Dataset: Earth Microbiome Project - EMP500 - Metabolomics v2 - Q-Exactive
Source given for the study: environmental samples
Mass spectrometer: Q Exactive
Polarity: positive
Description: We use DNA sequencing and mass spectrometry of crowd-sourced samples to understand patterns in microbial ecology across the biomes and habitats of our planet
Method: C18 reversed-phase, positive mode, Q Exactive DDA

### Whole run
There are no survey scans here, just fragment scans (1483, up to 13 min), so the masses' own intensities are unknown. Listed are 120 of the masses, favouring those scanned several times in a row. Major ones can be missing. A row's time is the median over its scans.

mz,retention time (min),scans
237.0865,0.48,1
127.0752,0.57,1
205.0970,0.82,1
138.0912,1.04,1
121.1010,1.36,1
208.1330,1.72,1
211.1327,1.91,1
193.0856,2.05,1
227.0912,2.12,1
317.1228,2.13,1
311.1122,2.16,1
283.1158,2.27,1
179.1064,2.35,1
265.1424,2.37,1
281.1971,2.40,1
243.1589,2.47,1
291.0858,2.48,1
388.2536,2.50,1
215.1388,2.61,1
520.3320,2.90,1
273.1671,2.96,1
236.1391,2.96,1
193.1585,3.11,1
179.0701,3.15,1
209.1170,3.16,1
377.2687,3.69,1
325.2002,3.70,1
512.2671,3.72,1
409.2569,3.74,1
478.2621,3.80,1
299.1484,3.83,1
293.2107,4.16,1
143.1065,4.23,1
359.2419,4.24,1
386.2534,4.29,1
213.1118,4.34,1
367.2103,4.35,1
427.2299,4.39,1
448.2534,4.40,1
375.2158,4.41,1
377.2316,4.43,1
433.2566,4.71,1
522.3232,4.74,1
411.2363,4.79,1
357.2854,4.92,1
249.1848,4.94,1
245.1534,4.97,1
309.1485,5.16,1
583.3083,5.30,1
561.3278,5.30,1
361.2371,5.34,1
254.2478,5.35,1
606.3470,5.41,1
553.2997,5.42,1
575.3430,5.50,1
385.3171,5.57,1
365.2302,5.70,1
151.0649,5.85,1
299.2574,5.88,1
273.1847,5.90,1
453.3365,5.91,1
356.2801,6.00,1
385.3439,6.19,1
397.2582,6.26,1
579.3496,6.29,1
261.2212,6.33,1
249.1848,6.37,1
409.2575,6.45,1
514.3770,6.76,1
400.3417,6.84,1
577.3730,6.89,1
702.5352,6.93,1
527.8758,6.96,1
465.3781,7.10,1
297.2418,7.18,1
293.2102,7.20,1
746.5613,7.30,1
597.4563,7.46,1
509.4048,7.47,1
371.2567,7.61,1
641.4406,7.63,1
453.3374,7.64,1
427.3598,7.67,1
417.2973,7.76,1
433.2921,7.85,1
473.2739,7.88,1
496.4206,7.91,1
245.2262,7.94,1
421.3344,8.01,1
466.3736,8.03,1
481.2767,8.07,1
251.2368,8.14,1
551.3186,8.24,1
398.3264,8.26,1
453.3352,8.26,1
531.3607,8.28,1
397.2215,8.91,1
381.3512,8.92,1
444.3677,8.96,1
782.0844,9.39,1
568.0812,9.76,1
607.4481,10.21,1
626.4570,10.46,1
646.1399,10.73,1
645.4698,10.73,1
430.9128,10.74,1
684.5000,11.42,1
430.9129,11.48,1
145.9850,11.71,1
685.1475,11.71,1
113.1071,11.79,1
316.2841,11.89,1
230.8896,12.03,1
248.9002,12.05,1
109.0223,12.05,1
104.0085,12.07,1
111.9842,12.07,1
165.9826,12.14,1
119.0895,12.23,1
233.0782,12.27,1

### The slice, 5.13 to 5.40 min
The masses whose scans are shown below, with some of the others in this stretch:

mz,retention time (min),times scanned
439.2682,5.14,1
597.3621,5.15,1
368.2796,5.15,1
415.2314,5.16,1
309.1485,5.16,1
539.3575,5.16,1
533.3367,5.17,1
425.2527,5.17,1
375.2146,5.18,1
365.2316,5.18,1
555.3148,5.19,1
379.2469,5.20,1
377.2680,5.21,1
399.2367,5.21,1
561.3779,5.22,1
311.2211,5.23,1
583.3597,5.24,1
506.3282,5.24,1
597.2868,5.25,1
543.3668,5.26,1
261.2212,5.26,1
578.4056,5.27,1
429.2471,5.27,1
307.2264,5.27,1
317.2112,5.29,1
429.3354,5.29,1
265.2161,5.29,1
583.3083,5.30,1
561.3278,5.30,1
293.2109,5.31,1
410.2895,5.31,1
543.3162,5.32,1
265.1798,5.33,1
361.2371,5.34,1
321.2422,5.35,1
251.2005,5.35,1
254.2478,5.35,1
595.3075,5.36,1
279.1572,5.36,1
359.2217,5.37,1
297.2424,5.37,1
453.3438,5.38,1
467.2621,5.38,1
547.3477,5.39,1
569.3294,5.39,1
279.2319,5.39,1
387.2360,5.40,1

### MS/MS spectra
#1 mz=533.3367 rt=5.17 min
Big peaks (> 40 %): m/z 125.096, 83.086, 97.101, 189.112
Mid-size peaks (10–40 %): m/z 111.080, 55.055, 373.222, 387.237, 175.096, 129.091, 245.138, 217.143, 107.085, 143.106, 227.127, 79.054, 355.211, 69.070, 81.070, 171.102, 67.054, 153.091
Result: Small ions: 171.102 C9H15O3+, 143.106 C8H15O2+, 129.091 C7H13O2+, 125.096 C8H13O+, 111.080 C7H11O+, 107.085 C8H11+, 97.101 C7H13+, 83.086 C6H11+, 81.070 C6H9+, 79.054 C6H7+, 69.070 C5H9+, 67.054 C5H7+, 55.055 C4H7+. Tentative formulas, best first: C25H49N4O6S+, score 0.35. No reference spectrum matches.

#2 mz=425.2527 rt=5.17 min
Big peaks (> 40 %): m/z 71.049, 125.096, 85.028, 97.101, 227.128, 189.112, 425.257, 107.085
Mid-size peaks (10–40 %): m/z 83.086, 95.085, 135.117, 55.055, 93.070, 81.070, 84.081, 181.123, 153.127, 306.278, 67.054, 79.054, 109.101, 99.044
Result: Small ions: 153.127 C10H17O+, 135.117 C10H15+, 125.096 C8H13O+, 109.101 C8H13+, 107.085 C8H11+, 99.044 C5H7O2+, 97.101 C7H13+, 95.085 C7H11+, 93.070 C7H9+, 85.028 C4H5O2+, 84.081 C5H10N+, 83.086 C6H11+, 81.070 C6H9+, 79.054 C6H7+, 71.049 C4H7O+, 67.054 C5H7+, 55.055 C4H7+. No confident formula. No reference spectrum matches.

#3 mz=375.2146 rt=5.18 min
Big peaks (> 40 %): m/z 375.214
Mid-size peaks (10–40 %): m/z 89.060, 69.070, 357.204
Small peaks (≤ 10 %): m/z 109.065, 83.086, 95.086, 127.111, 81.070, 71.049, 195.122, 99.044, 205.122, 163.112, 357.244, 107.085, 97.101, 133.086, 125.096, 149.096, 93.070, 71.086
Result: Best ion formula, uncertain: C22H31O5+. This scan alone may not settle the call. Estimated probability 0.72.
Annotated peaks:
- 375.214 C22H31O5+ precursor
- 205.122 C13H17O2+
- 195.122 C8H19O5+
- 163.112 C11H15O+
- 149.096 C10H13O+
- 127.111 C8H15O+
- 125.096 C8H13O+
- 109.065 C7H9O+
- 107.085 C8H11+
- 99.044 C5H7O2+
- 97.101 C7H13+
- 95.086 C7H11+
- 93.070 C7H9+
- 83.086 C6H11+
- 81.070 C6H9+
- 71.086 C5H11+
- 71.049 C4H7O+
- 69.070 C5H9+

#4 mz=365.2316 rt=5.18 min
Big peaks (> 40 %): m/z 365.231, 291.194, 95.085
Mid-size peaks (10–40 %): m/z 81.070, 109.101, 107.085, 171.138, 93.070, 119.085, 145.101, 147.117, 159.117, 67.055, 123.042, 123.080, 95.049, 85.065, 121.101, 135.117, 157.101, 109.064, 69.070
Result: Best ion formula, uncertain: C21H33O5+. This scan alone may not settle the call. Estimated probability 0.84.
Annotated peaks:
- 365.231 C21H33O5+ precursor
- 291.194 C18H27O3+ (C3H6O2 lost)
- 171.138 C10H19O2+
- 159.117 C12H15+
- 157.101 C12H13+
- 147.117 C11H15+
- 145.101 C11H13+
- 135.117 C10H15+
- 123.080 C8H11O+
- 119.085 C9H11+
- 109.101 C8H13+
- 109.064 C7H9O+
- 107.085 C8H11+
- 95.085 C7H11+
- 95.049 C6H7O+
- 93.070 C7H9+
- 85.065 C5H9O+
- 81.070 C6H9+
- 69.070 C5H9+
- 67.055 C5H7+

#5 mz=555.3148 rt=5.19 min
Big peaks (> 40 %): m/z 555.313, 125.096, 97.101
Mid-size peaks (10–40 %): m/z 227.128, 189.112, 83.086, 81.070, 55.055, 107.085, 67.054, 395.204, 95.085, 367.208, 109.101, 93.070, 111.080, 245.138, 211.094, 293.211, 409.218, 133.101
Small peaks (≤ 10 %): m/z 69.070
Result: Best ion formula, uncertain: C27H48NaO10+.
Annotated peaks:
- 555.313 C27H48NaO10+ precursor
- 409.218 C20H34NaO7+
- 395.204 C19H32NaO7+
- 367.208 C18H32NaO6+
- 293.211 C18H29O3+
- 245.138 C12H21O5+
- 227.128 C12H19O4+
- 211.094 C9H16NaO4+
- 189.112 C9H17O4+
- 133.101 C10H13+
- 125.096 C8H13O+
- 111.080 C7H11O+
- 109.101 C8H13+
- 107.085 C8H11+
- 97.101 C7H13+
- 95.085 C7H11+
- 93.070 C7H9+
- 83.086 C6H11+
- 81.070 C6H9+
- 69.070 C5H9+
- 67.054 C5H7+
- 55.055 C4H7+

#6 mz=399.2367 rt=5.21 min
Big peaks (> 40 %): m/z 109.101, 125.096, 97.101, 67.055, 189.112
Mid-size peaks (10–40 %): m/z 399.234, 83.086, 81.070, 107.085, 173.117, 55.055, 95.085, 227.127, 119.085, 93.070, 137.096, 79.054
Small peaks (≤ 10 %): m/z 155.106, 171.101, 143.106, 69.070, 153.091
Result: Ion C21H35O7+, likely [M+H]+ of C21H34O7; structure open. This scan alone may not settle the call. Estimated probability 0.78.
Annotated peaks:
- 399.234 C21H35O7+ precursor
- 227.127 C12H19O4+
- 189.112 C9H17O4+
- 173.117 C9H17O3+
- 171.101 C9H15O3+
- 155.106 C9H15O2+
- 153.091 C9H13O2+
- 143.106 C8H15O2+
- 137.096 C9H13O+
- 125.096 C8H13O+
- 119.085 C9H11+
- 109.101 C8H13+
- 107.085 C8H11+
- 97.101 C7H13+
- 95.085 C7H11+
- 93.070 C7H9+
- 83.086 C6H11+
- 81.070 C6H9+
- 79.054 C6H7+
- 69.070 C5H9+
- 67.055 C5H7+
- 55.055 C4H7+

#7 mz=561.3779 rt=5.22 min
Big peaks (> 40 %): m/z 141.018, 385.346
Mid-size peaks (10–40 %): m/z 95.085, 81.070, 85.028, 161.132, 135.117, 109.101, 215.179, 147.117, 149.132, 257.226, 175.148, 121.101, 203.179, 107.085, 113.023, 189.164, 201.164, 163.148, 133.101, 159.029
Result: Best ion formula, uncertain: C33H53O7+. Estimated probability 0.65.
Annotated peaks:
- 385.346 C27H45O+
- 257.226 C19H29+
- 215.179 C16H23+
- 203.179 C15H23+
- 201.164 C15H21+
- 189.164 C14H21+
- 175.148 C13H19+
- 163.148 C12H19+
- 161.132 C12H17+
- 159.029 C6H7O5+
- 149.132 C11H17+
- 147.117 C11H15+
- 141.018 C6H5O4+
- 135.117 C10H15+
- 133.101 C10H13+
- 113.023 C5H5O3+
- 109.101 C8H13+
- 107.085 C8H11+
- 95.085 C7H11+
- 85.028 C4H5O2+
- 81.070 C6H9+

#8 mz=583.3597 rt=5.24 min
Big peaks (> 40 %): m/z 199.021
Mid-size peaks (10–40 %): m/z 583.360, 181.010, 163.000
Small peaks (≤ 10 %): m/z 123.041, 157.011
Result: Best ion formula, uncertain: C33H52NaO7+. Estimated probability 0.66.
Ranked candidates for C33H52O7 [M+Na]+:
- Vitamin D3 glucosiduronate, C=C1CCC(OC2OC(C(=O)O)C(O)C(O)C2O)CC1=CC=C1CCCC2(C)C1CCC2C(C)CCCC(C)C (16%)
- CC(C)=CCCC(C)C1CCC2C3CC=C4CC(OC5OC(C(=O)O)C(O)C(O)C5O)CCC4(C)C3CCC12C (in silico) (4%)
- other (80%)
Annotated peaks:
- 583.360 C33H52NaO7+ precursor
- 199.021 C6H8NaO6+
- 181.010 C6H6NaO5+
- 163.000 C6H4NaO4+

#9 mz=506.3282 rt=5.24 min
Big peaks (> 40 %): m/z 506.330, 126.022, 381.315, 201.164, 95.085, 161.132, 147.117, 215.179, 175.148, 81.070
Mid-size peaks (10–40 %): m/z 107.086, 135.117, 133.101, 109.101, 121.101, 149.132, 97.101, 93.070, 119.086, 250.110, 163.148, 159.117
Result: [M+H-2H2O]+ of C29H51NO6S; a weak lead is 3alpha,7alpha-dihydroxy-5beta-cholestan-26-oyl taurine, CC(CCCC(C)C1CCC2C3C(O)CC4CC(O)CCC4(C)C3CCC12C)C(=O)NCCS(=O)(=O)O or something close to it. Estimated probability 0.51. Class: Steroids and steroid derivatives.
Ranked candidates for C29H51NO6S [M+H-2H2O]+:
- 3alpha,7alpha-dihydroxy-5beta-cholestan-26-oyl taurine, CC(CCCC(C)C1CCC2C3C(O)CC4CC(O)CCC4(C)C3CCC12C)C(=O)NCCS(=O)(=O)O (39%)
- other (61%)
Annotated peaks:
- 506.330 C29H48NO4S+ precursor
- 381.315 C27H41O+
- 250.110 C10H20NO4S+
- 215.179 C16H23+
- 201.164 C15H21+
- 175.148 C13H19+
- 163.148 C12H19+
- 161.132 C12H17+
- 159.117 C12H15+
- 149.132 C11H17+
- 147.117 C11H15+
- 135.117 C10H15+
- 133.101 C10H13+
- 126.022 C2H8NO3S+
- 119.086 C9H11+
- 109.101 C8H13+
- 107.086 C8H11+
- 97.101 C7H13+
- 95.085 C7H11+
- 93.070 C7H9+
- 81.070 C6H9+

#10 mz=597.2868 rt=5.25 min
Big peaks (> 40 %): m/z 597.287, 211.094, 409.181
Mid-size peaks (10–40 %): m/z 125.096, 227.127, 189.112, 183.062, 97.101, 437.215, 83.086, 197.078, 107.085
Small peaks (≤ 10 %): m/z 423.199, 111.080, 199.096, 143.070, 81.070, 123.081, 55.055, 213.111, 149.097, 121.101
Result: Best ion formula, uncertain: C28H46NaO12+.
Annotated peaks:
- 597.287 C28H46NaO12+ precursor
- 423.199 C20H32NaO8+
- 227.127 C12H19O4+
- 213.111 C11H17O4+
- 211.094 C9H16NaO4+
- 199.096 C10H15O4+
- 197.078 C8H14NaO4+
- 189.112 C9H17O4+
- 183.062 C7H12NaO4+
- 149.097 C10H13O+
- 143.070 C7H11O3+
- 125.096 C8H13O+
- 123.081 C8H11O+
- 111.080 C7H11O+
- 107.085 C8H11+
- 97.101 C7H13+
- 83.086 C6H11+
- 81.070 C6H9+
- 55.055 C4H7+

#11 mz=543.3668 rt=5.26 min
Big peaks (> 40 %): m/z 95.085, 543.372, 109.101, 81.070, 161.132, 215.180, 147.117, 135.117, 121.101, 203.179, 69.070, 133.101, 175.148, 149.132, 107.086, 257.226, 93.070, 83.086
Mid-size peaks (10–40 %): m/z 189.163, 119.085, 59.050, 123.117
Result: Small ions: 161.132 C12H17+, 149.132 C11H17+, 147.117 C11H15+, 135.117 C10H15+, 133.101 C10H13+, 123.117 C9H15+, 119.085 C9H11+, 109.101 C8H13+, 107.086 C8H11+, 95.085 C7H11+, 93.070 C7H9+, 83.086 C6H11+, 81.070 C6H9+, 69.070 C5H9+, 59.050 C3H7O+. No confident formula. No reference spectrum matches.

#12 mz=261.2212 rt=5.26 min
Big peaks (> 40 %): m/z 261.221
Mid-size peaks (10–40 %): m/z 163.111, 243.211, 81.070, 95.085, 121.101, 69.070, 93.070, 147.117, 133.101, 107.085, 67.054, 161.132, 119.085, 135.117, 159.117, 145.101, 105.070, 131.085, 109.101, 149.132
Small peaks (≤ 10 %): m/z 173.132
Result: The ion is C18H29O+. Estimated probability 1.00.
Annotated peaks:
- 261.221 C18H29O+ precursor
- 243.211 C18H27+ (H2O lost)
- 173.132 C13H17+ (C5H12O lost)
- 163.111 C11H15O+ (C7H14 lost)
- 161.132 C12H17+
- 159.117 C12H15+
- 149.132 C11H17+
- 147.117 C11H15+
- 145.101 C11H13+
- 135.117 C10H15+
- 133.101 C10H13+
- 131.085 C10H11+
- 119.085 C9H11+
- 109.101 C8H13+
- 107.085 C8H11+
- 105.070 C8H9+
- 95.085 C7H11+
- 93.070 C7H9+
- 81.070 C6H9+
- 69.070 C5H9+
- 67.054 C5H7+

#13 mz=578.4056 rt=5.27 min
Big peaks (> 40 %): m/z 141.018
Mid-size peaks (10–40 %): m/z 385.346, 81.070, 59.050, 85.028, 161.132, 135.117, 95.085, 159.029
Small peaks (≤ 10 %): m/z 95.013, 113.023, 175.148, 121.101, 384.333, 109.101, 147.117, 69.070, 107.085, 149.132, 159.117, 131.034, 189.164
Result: Ion C33H56NO7+, likely [M+NH4]+ of C33H52O7; structure open. Estimated probability 0.76.
Ranked candidates for C33H52O7 [M+NH4]+:
- Vitamin D3 glucosiduronate, C=C1CCC(OC2OC(C(=O)O)C(O)C(O)C2O)CC1=CC=C1CCCC2(C)C1CCC2C(C)CCCC(C)C (32%)
- CC(CCCC(C)C1CCC2C3=CC=C4CCCCC4(C)C3CCC21C)COC1OC(C(=O)O)C(O)C(O)C1O (in silico) (3%)
- other (65%)
Annotated peaks:
- 385.346 C27H45O+
- 189.164 C14H21+
- 175.148 C13H19+
- 161.132 C12H17+
- 159.117 C12H15+
- 159.029 C6H7O5+
- 149.132 C11H17+
- 147.117 C11H15+
- 141.018 C6H5O4+
- 135.117 C10H15+
- 131.034 C5H7O4+
- 113.023 C5H5O3+
- 109.101 C8H13+
- 107.085 C8H11+
- 95.085 C7H11+
- 95.013 C5H3O2+
- 85.028 C4H5O2+
- 81.070 C6H9+
- 69.070 C5H9+
- 59.050 C3H7O+

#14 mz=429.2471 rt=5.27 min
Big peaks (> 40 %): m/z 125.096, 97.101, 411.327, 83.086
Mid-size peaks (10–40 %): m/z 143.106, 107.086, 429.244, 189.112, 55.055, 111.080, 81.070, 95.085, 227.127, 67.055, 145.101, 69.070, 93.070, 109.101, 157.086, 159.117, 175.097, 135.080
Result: Ion C22H37O8+, likely [M+H]+ of C22H36O8; structure open. Estimated probability 0.77.
Annotated peaks:
- 429.244 C22H37O8+ precursor
- 227.127 C12H19O4+
- 189.112 C9H17O4+
- 175.097 C8H15O4+
- 159.117 C12H15+
- 157.086 C8H13O3+
- 145.101 C11H13+
- 143.106 C8H15O2+
- 135.080 C9H11O+
- 125.096 C8H13O+
- 111.080 C7H11O+
- 109.101 C8H13+
- 107.086 C8H11+
- 97.101 C7H13+
- 95.085 C7H11+
- 93.070 C7H9+
- 83.086 C6H11+
- 81.070 C6H9+
- 69.070 C5H9+
- 67.055 C5H7+
- 55.055 C4H7+

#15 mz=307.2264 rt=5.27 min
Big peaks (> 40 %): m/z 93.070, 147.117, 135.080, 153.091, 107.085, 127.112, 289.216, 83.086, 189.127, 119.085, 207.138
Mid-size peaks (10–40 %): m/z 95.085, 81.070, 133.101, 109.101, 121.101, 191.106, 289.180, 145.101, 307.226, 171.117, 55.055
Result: Ion C19H31O3+, likely [M+H]+ of C19H30O3; structure open. Estimated probability 0.79.
Annotated peaks:
- 307.226 C19H31O3+ precursor
- 289.216 C19H29O2+ (H2O lost)
- 207.138 C13H19O2+
- 191.106 C12H15O2+
- 189.127 C13H17O+
- 153.091 C9H13O2+
- 147.117 C11H15+
- 145.101 C11H13+
- 135.080 C9H11O+
- 133.101 C10H13+
- 127.112 C8H15O+
- 119.085 C9H11+
- 109.101 C8H13+
- 107.085 C8H11+
- 95.085 C7H11+
- 93.070 C7H9+
- 83.086 C6H11+
- 81.070 C6H9+
- 55.055 C4H7+

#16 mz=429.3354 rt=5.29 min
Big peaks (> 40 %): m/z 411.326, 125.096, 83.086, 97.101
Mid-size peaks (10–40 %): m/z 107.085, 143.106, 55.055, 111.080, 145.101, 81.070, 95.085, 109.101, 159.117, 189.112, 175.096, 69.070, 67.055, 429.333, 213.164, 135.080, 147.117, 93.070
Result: The ion is C28H45O3+. Estimated probability 0.99. Class: Steroids and steroid derivatives.
Annotated peaks:
- 429.333 C28H45O3+ precursor
- 411.326 C28H43O2+ (H2O lost)
- 213.164 C16H21+
- 159.117 C12H15+
- 147.117 C11H15+
- 145.101 C11H13+
- 143.106 C8H15O2+
- 135.080 C9H11O+
- 125.096 C8H13O+
- 111.080 C7H11O+
- 109.101 C8H13+
- 107.085 C8H11+
- 97.101 C7H13+
- 95.085 C7H11+
- 93.070 C7H9+
- 83.086 C6H11+
- 81.070 C6H9+
- 69.070 C5H9+
- 67.055 C5H7+
- 55.055 C4H7+

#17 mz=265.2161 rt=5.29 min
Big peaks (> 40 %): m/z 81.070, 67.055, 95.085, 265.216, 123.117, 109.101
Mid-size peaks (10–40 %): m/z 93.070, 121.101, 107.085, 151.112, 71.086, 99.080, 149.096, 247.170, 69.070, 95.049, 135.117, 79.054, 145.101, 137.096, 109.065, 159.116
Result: The ion is C17H29O2+. Estimated probability 1.00.
Annotated peaks:
- 265.216 C17H29O2+ precursor
- 151.112 C10H15O+
- 149.096 C10H13O+
- 145.101 C11H13+
- 137.096 C9H13O+
- 135.117 C10H15+
- 123.117 C9H15+
- 109.101 C8H13+
- 109.065 C7H9O+
- 107.085 C8H11+
- 99.080 C6H11O+
- 95.085 C7H11+
- 95.049 C6H7O+
- 93.070 C7H9+
- 81.070 C6H9+
- 79.054 C6H7+
- 71.086 C5H11+
- 69.070 C5H9+
- 67.055 C5H7+

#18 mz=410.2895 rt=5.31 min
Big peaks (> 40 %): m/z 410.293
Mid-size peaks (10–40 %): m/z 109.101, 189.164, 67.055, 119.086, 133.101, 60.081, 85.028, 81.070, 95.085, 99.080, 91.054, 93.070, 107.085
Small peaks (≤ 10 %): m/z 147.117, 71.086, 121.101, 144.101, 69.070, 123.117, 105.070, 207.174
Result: Lipid: CAR 16:3;O (C23H39NO5, [M+H]+).
Annotated peaks:
- 410.293 C23H40NO5+ precursor
- 207.174 C14H23O+
- 189.164 C14H21+
- 147.117 C11H15+
- 144.101 C7H14NO2+
- 133.101 C10H13+
- 123.117 C9H15+
- 119.086 C9H11+
- 109.101 C8H13+
- 107.085 C8H11+
- 105.070 C8H9+
- 99.080 C6H11O+
- 95.085 C7H11+
- 93.070 C7H9+
- 91.054 C7H7+
- 85.028 C4H5O2+
- 81.070 C6H9+
- 71.086 C5H11+
- 69.070 C5H9+
- 67.055 C5H7+
- 60.081 C3H10N+

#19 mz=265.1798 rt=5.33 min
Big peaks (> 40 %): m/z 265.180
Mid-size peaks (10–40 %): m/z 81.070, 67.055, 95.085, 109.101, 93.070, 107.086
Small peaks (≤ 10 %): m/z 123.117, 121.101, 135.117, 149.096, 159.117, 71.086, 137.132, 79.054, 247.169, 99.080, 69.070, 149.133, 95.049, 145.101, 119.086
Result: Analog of FA 18:3;O; mass difference -30.0470, -C2H6. So [M+H]+ of C16H24O3. The scaffold is a hypothesis.
Annotated peaks:
- 265.180 C16H25O3+ precursor
- 247.169 C16H23O2+ (H2O lost)
- 159.117 C12H15+
- 149.133 C11H17+
- 149.096 C10H13O+
- 145.101 C11H13+
- 135.117 C10H15+
- 123.117 C9H15+
- 119.086 C9H11+
- 109.101 C8H13+
- 107.086 C8H11+
- 99.080 C6H11O+
- 95.085 C7H11+
- 95.049 C6H7O+
- 93.070 C7H9+
- 81.070 C6H9+
- 79.054 C6H7+
- 71.086 C5H11+
- 69.070 C5H9+
- 67.055 C5H7+

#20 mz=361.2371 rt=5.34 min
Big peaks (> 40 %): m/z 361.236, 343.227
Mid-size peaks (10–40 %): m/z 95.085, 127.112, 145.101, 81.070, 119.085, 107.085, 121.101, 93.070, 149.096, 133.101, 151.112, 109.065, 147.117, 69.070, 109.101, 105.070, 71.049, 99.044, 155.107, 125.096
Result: The ion is C22H33O4+. Estimated probability 1.00.
Annotated peaks:
- 361.236 C22H33O4+ precursor
- 343.227 C22H31O3+ (H2O lost)
- 155.107 C9H15O2+
- 151.112 C10H15O+
- 149.096 C10H13O+
- 147.117 C11H15+
- 145.101 C11H13+
- 133.101 C10H13+
- 127.112 C8H15O+
- 125.096 C8H13O+
- 119.085 C9H11+
- 109.101 C8H13+
- 109.065 C7H9O+
- 107.085 C8H11+
- 105.070 C8H9+
- 99.044 C5H7O2+
- 95.085 C7H11+
- 93.070 C7H9+
- 81.070 C6H9+
- 71.049 C4H7O+
- 69.070 C5H9+

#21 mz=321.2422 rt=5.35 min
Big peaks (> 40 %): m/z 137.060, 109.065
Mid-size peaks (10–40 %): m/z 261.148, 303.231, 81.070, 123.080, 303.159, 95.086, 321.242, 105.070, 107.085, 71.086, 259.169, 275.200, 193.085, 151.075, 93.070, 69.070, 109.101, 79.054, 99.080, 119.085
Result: The ion is C20H33O3+. Estimated probability 1.00.
Annotated peaks:
- 321.242 C20H33O3+ precursor
- 303.231 C20H31O2+ (H2O lost)
- 275.200 C18H27O2+ (C2H6O lost)
- 259.169 C17H23O2+
- 193.085 C11H13O3+
- 151.075 C9H11O2+
- 137.060 C8H9O2+
- 123.080 C8H11O+
- 119.085 C9H11+
- 109.101 C8H13+
- 109.065 C7H9O+
- 107.085 C8H11+
- 105.070 C8H9+
- 99.080 C6H11O+
- 95.086 C7H11+
- 93.070 C7H9+
- 81.070 C6H9+
- 79.054 C6H7+
- 71.086 C5H11+
- 69.070 C5H9+

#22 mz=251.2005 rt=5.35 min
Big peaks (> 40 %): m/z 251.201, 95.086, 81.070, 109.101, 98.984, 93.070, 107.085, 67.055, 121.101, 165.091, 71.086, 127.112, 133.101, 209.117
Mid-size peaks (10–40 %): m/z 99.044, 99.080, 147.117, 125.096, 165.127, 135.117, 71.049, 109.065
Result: The ion is C16H27O2+. Estimated probability 1.00.
Annotated peaks:
- 251.201 C16H27O2+ precursor
- 165.127 C11H17O+ (C5H10O lost)
- 165.091 C10H13O2+ (C6H14 lost)
- 147.117 C11H15+
- 135.117 C10H15+
- 133.101 C10H13+
- 127.112 C8H15O+
- 125.096 C8H13O+
- 109.101 C8H13+
- 109.065 C7H9O+
- 107.085 C8H11+
- 99.080 C6H11O+
- 99.044 C5H7O2+
- 95.086 C7H11+
- 93.070 C7H9+
- 81.070 C6H9+
- 71.086 C5H11+
- 71.049 C4H7O+
- 67.055 C5H7+

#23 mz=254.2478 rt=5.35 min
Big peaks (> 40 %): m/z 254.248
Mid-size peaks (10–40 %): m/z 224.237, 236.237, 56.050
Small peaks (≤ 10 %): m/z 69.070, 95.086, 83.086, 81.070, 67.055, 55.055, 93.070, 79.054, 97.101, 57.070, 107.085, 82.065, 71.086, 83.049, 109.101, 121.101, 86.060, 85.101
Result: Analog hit: SPB 18:1;O2 | [M+H-H2O]+ | delta -28.0313 | -C2H4. That gives C16H32NO+. The scaffold is a hypothesis.
Annotated peaks:
- 254.248 C16H32NO+ precursor
- 236.237 C16H30N+ (H2O lost)
- 224.237 C15H30N+ (CH2O lost)
- 109.101 C8H13+
- 107.085 C8H11+
- 97.101 C7H13+
- 95.086 C7H11+
- 93.070 C7H9+
- 86.060 C4H8NO+
- 85.101 C6H13+
- 83.086 C6H11+
- 83.049 C5H7O+
- 82.065 C5H8N+
- 81.070 C6H9+
- 79.054 C6H7+
- 71.086 C5H11+
- 69.070 C5H9+
- 67.055 C5H7+
- 57.070 C4H9+
- 56.050 C3H6N+
- 55.055 C4H7+

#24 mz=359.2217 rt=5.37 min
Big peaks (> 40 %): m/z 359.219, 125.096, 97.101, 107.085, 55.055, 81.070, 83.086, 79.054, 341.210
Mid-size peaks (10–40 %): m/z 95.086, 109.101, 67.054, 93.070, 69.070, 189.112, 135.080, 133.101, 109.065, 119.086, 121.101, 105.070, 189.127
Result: Level 4: C22H31O4+.
Annotated peaks:
- 359.219 C22H31O4+ precursor
- 341.210 C22H29O3+ (H2O lost)
- 189.127 C13H17O+
- 189.112 C9H17O4+
- 135.080 C9H11O+
- 133.101 C10H13+
- 125.096 C8H13O+
- 119.086 C9H11+
- 109.101 C8H13+
- 109.065 C7H9O+
- 107.085 C8H11+
- 105.070 C8H9+
- 97.101 C7H13+
- 95.086 C7H11+
- 93.070 C7H9+
- 83.086 C6H11+
- 81.070 C6H9+
- 79.054 C6H7+
- 69.070 C5H9+
- 67.054 C5H7+
- 55.055 C4H7+

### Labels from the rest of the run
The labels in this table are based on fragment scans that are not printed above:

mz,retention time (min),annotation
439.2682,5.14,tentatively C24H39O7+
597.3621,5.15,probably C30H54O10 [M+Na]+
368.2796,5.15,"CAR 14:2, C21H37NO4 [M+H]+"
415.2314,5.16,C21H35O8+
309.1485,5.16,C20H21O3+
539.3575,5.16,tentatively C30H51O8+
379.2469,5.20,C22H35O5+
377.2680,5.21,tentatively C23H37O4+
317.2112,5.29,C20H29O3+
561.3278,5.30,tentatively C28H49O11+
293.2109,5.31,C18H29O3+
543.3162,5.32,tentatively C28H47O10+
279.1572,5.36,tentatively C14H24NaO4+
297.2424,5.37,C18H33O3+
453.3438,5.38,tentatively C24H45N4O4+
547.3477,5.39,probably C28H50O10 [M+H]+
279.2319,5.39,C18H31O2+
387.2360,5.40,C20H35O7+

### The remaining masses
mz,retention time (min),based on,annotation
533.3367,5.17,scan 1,no label
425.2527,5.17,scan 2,no label
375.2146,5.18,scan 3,tentatively C22H31O5+
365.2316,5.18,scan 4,tentatively C21H33O5+
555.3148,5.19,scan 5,tentatively C27H48NaO10+
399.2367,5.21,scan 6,probably C21H34O7 [M+H]+
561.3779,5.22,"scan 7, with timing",probably [M+H]+ of the molecule that gives 578.4056 (C33H52O7)
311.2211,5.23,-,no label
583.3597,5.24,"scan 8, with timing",probably [M+Na]+ of the molecule that gives 578.4056 (C33H52O7)
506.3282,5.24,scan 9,"tentatively 3alpha,7alpha-dihydroxy-5beta-cholestan-26-oyl taurine or an isomer, C29H51NO6S [M+H-2H2O]+"
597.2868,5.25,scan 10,tentatively C28H46NaO12+
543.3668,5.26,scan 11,no label
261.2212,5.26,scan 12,C18H29O+
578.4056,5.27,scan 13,probably C33H52O7 [M+NH4]+
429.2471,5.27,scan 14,probably C22H36O8 [M+H]+
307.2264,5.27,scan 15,probably C19H30O3 [M+H]+
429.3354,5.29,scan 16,C28H45O3+
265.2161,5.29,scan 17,C17H29O2+
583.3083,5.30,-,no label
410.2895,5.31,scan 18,"CAR 16:3;O, C23H39NO5 [M+H]+"
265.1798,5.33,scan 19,probably C16H24O3 [M+H]+
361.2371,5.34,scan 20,C22H33O4+
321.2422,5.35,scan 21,C20H33O3+
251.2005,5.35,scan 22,C16H27O2+
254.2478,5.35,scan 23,C16H32NO+
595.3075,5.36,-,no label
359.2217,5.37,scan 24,C22H31O4+
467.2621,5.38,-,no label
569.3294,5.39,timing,probably [M+Na]+ of the molecule that gives 547.3477 (C28H50O10)

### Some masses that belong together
- At 5.27 min, 3 masses probably come from one molecule, C33H52O7: 578.4056 [M+NH4]+, 561.3779 [M+H]+ and 583.3597 [M+Na]+.
- At 5.39 min, 2 masses probably come from one molecule, C28H50O10: 547.3477 [M+H]+ and 569.3294 [M+Na]+.